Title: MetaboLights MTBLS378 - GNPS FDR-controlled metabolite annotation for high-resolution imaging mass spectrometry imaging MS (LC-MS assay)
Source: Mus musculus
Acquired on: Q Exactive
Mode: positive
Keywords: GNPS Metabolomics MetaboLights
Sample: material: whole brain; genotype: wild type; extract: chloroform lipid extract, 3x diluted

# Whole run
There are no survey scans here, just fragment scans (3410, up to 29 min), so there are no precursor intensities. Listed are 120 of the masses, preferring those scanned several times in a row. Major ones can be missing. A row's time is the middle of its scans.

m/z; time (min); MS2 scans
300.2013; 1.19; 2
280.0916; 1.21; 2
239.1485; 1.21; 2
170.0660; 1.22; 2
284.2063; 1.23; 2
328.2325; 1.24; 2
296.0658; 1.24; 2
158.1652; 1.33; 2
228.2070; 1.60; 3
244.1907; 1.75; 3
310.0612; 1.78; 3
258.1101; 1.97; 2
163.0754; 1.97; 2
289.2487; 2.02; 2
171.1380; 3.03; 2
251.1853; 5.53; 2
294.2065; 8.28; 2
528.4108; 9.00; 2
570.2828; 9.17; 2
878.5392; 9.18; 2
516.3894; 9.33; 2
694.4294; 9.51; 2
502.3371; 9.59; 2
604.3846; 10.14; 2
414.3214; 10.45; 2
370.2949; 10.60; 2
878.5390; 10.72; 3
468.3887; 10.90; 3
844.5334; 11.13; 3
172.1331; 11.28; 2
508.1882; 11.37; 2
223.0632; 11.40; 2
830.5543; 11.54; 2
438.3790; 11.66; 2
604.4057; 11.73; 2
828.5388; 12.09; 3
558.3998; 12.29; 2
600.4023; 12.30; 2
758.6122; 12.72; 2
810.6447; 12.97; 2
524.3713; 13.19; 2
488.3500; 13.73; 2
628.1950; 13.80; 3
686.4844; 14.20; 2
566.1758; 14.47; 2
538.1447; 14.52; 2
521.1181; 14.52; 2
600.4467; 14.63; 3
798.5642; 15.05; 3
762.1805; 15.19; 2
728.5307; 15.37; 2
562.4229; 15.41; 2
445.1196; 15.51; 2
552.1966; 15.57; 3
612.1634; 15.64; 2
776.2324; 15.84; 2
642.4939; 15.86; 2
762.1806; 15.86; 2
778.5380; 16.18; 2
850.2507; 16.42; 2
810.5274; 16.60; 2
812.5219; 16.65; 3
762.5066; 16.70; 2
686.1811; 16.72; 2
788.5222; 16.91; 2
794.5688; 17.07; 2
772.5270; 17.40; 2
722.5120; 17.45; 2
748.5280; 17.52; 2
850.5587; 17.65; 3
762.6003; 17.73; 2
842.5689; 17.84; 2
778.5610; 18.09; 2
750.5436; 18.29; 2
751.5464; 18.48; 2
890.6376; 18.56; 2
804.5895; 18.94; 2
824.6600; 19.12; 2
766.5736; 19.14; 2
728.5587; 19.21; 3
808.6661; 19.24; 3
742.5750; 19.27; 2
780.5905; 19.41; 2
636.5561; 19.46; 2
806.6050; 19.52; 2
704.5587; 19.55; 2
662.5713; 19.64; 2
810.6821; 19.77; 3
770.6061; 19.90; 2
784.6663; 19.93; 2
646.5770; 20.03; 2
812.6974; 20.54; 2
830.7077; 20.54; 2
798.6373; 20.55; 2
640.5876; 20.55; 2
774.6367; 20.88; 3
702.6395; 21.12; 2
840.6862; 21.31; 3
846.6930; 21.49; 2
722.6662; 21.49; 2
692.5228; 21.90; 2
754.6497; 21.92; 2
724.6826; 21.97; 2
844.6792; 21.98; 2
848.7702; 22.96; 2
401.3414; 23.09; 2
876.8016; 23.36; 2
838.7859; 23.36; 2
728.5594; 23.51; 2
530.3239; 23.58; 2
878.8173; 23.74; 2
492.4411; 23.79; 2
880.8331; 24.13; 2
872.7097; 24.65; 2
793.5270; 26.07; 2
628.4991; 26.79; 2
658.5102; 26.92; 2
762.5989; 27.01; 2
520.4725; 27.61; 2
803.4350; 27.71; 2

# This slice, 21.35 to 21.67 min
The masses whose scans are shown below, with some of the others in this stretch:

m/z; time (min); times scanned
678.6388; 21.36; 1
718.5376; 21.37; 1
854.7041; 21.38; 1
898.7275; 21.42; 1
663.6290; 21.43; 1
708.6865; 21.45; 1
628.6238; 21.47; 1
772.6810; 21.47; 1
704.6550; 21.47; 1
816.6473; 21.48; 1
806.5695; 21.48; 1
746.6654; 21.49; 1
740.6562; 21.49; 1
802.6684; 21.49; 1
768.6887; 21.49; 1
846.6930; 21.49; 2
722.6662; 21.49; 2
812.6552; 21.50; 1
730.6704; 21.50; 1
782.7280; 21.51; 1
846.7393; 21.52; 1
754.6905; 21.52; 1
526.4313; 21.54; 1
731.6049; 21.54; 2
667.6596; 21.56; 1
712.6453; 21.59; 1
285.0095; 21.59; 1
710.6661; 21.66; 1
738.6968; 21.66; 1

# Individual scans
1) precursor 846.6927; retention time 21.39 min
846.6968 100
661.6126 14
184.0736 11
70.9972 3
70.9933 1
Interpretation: C48H97NO8P+; most likely C48H96NO8P as [M+H]+. No structure assigned. Estimated probability 0.82. Likely class: Glycerophospholipids.
Fragment ions: 846.6968 C48H97NO8P+ (precursor) | 661.6126 C43H81O4+ | 184.0736 C5H15NO4P+

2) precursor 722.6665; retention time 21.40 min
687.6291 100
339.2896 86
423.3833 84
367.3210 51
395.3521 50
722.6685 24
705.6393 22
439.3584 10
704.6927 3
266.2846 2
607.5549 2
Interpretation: Level 3: DG 42:2 | C45H84O5 | [M+NH4]+.
Fragment ions: 722.6685 C45H88NO5+ (precursor) | 705.6393 C45H85O5+ (NH3 lost) | 687.6291 C45H83O4+ (H2O + NH3 lost) | 423.3833 C27H51O3+ | 395.3521 C25H47O3+ | 367.3210 C23H43O3+ | 339.2896 C21H39O3+

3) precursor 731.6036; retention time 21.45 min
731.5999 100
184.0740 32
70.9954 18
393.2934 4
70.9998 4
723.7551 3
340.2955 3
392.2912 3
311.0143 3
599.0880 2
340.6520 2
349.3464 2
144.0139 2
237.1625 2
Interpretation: Level 3: SM 36:1;O2 | C41H83N2O6P | [M+H]+.
Fragment ions: 731.5999 C41H84N2O6P+ (precursor) | 392.2912 C20H43NO4P+ | 349.3464 C24H45O+ | 184.0740 C5H15NO4P+

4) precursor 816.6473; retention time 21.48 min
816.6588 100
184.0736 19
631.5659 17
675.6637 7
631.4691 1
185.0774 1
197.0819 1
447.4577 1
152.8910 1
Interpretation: [M+H]+ of PC 38:1, C46H90NO8P (rule-based lipid annotation). Sum composition; the individual chains are not resolved.
Fragment ions: 816.6588 C46H91NO8P+ (precursor) | 631.5659 C41H75O4+ | 631.4691 C35H68O7P+ | 447.4577 C31H59O+ | 197.0819 C10H13O4+ | 184.0736 C5H15NO4P+

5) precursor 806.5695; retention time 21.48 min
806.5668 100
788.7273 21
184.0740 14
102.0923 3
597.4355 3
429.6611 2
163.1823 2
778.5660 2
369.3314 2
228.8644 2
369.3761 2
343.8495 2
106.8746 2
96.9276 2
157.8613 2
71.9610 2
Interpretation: Level 3: PC 38:6 | C46H80NO8P | [M+H]+.
Fragment ions: 806.5668 C46H81NO8P+ (precursor) | 369.3761 C24H49O2+ | 184.0740 C5H15NO4P+ | 102.0923 C5H12NO+

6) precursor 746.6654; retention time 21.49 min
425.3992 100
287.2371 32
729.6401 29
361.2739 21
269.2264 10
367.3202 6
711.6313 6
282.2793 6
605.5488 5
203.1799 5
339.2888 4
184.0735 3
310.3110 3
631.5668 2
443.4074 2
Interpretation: Lipid: DG 20:4_24:0 (C47H84O5, [M+NH4]+). Double-bond positions are not determined.
Fragment ions: 729.6401 C47H85O5+ (NH3 lost) | 711.6313 C47H83O4+ (H2O + NH3 lost) | 605.5488 C39H73O4+ | 425.3992 C27H53O3+ | 367.3202 C23H43O3+ | 361.2739 C23H37O3+ | 287.2371 C20H31O+ | 282.2793 C18H36NO+ | 269.2264 C20H29+ | 203.1799 C15H23+

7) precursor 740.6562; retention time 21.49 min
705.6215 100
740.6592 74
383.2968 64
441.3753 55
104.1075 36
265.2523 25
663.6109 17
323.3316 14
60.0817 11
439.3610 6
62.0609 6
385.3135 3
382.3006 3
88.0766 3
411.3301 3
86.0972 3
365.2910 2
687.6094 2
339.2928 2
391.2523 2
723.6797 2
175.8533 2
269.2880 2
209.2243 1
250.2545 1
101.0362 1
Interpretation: Neutral losses: H2O + NH3 to 705.6215. Small ions: 104.1075 C5H14NO+, 62.0609 C2H8NO+, 60.0817 C3H10N+. Possible markers: 104.1075 (choline). Tentative formulas, best first: C48H86NO4+, score 0.50.

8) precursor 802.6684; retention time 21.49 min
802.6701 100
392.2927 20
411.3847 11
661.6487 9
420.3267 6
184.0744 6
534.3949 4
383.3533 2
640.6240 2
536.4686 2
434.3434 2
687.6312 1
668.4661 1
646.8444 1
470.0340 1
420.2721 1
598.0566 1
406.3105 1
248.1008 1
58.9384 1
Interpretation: Tentative composition C46H93NO7P+. Estimated probability 0.65.
Fragment ions: 802.6701 C46H93NO7P+ (precursor) | 687.6312 C45H83O4+ | 661.6487 C44H85O3+ | 640.6240 C40H82NO4+ | 536.4686 C33H62NO4+ | 534.3949 C28H57NO6P+ | 411.3847 C26H51O3+ | 383.3533 C24H47O3+

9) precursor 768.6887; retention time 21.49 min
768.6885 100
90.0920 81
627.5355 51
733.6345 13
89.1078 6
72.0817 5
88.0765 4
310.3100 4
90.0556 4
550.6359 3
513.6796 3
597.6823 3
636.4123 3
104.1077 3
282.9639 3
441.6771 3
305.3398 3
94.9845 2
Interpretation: Small ions: 90.0920 C4H12NO+, 89.1078 C4H13N2+, 88.0765 C4H10NO+, 72.0817 C4H10N+.

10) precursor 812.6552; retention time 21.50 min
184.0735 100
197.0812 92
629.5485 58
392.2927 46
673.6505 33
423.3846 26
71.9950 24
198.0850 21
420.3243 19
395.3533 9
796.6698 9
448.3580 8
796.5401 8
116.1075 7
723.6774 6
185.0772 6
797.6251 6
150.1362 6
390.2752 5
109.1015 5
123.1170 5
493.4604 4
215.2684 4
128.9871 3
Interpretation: Tentative composition C47H91NO7P+. Estimated probability 0.81. Likely class: Glycerophospholipids.
Fragment ions: 673.6505 C45H85O3+ | 629.5485 C41H73O4+ | 493.4604 C32H61O3+ | 448.3580 C24H51NO4P+ | 423.3846 C27H51O3+ | 395.3533 C25H47O3+ | 390.2752 C20H41NO4P+ | 197.0812 C10H13O4+ | 184.0735 C5H15NO4P+ | 123.1170 C9H15+ | 116.1075 C6H14NO+ | 109.1015 C8H13+

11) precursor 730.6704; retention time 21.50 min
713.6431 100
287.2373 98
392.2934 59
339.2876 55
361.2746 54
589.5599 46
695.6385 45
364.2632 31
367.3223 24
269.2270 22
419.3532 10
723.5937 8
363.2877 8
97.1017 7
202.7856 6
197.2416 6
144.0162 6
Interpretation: Precursor ion composition C47H88NO4+; no structure assigned.
Fragment ions: 713.6431 C47H85O4+ (NH3 lost) | 695.6385 C47H83O3+ (H2O + NH3 lost) | 589.5599 C39H73O3+ | 419.3532 C27H47O3+ | 367.3223 C23H43O3+ | 363.2877 C23H39O3+ | 361.2746 C23H37O3+ | 339.2876 C21H39O3+ | 287.2373 C20H31O+ | 269.2270 C20H29+ | 97.1017 C7H13+

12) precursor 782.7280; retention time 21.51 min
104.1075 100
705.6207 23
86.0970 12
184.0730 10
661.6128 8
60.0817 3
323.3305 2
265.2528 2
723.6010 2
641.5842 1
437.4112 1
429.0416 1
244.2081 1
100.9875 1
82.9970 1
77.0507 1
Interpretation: Small ions: 104.1075 C5H14NO+, 86.0970 C5H12N+. Possible markers: 104.1075 (choline).

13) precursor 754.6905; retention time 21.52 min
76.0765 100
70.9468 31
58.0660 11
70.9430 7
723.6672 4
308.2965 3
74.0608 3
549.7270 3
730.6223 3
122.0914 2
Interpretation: Small ions: 76.0765 C3H10NO+, 58.0660 C3H8N+.

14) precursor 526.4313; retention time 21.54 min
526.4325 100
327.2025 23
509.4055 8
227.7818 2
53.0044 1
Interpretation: C27H60NO8+; most likely C27H56O8 as [M+NH4]+. No structure assigned. Estimated probability 0.86. Likely class: Organooxygen compounds. A better scan would help confirm this.
Fragment ions: 526.4325 C27H60NO8+ (precursor) | 509.4055 C27H57O8+ (NH3 lost) | 327.2025 C14H31O8+

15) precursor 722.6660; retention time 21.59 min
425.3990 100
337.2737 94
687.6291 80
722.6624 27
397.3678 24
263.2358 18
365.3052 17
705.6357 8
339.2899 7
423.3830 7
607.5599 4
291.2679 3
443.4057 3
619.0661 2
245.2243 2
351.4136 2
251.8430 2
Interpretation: Lipid: DG 18:2_24:0 (C45H84O5, [M+NH4]+). Double-bond positions are not determined.
Fragment ions: 722.6624 C45H88NO5+ (precursor) | 705.6357 C45H85O5+ (NH3 lost) | 687.6291 C45H83O4+ (H2O + NH3 lost) | 425.3990 C27H53O3+ | 423.3830 C27H51O3+ | 397.3678 C25H49O3+ | 365.3052 C23H41O3+ | 339.2899 C21H39O3+ | 337.2737 C21H37O3+ | 263.2358 C18H31O+

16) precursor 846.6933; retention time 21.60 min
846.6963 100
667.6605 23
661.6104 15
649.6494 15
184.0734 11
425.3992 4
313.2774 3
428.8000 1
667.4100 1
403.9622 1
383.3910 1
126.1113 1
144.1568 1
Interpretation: Tentative composition C48H97NO8P+. Estimated probability 0.53.
Fragment ions: 846.6963 C48H97NO8P+ (precursor) | 667.6605 C43H87O4+ | 661.6104 C43H81O4+ | 649.6494 C43H85O3+ | 425.3992 C27H53O3+ | 184.0734 C5H15NO4P+

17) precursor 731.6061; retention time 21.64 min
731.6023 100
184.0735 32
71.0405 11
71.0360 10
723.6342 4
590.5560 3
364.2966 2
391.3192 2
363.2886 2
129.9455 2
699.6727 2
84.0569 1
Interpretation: sphingomyelin; SM 36:1;O2; C41H83N2O6P; [M+H]+.
Fragment ions: 731.6023 C41H84N2O6P+ (precursor) | 364.2966 C19H43NO3P+ | 184.0735 C5H15NO4P+

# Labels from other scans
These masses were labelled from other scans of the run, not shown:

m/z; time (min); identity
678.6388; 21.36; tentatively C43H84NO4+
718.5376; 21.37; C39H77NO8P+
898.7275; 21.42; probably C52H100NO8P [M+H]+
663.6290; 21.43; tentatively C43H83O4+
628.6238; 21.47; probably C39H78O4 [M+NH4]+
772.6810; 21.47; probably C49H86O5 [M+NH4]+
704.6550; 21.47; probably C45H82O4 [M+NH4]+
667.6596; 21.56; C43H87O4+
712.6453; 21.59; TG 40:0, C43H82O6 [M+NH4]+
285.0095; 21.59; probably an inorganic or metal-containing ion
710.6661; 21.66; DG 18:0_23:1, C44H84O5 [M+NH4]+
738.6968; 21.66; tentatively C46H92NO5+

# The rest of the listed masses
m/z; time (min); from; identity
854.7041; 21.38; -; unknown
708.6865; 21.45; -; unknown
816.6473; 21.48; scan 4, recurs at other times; PC 38:1, C46H90NO8P [M+H]+ (perhaps background, or a peak's tail)
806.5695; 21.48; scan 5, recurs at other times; PC 38:6, C46H80NO8P [M+H]+ (perhaps background, or a peak's tail)
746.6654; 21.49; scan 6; DG 20:4_24:0, C47H84O5 [M+NH4]+
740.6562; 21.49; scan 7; unknown
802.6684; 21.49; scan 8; tentatively C46H93NO7P+
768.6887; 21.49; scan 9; unknown
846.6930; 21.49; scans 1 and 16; probably C48H96NO8P [M+H]+
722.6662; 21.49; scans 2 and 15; DG 42:2, C45H84O5 [M+NH4]+
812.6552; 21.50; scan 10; tentatively C47H91NO7P+
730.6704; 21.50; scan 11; C47H88NO4+
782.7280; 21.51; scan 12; unknown
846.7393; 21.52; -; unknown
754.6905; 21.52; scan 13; unknown
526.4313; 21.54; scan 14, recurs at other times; probably C27H56O8 [M+NH4]+ (perhaps background, or a peak's tail)
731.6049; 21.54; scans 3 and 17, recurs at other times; SM 36:1;O2, C41H83N2O6P [M+H]+ (perhaps background, or a peak's tail)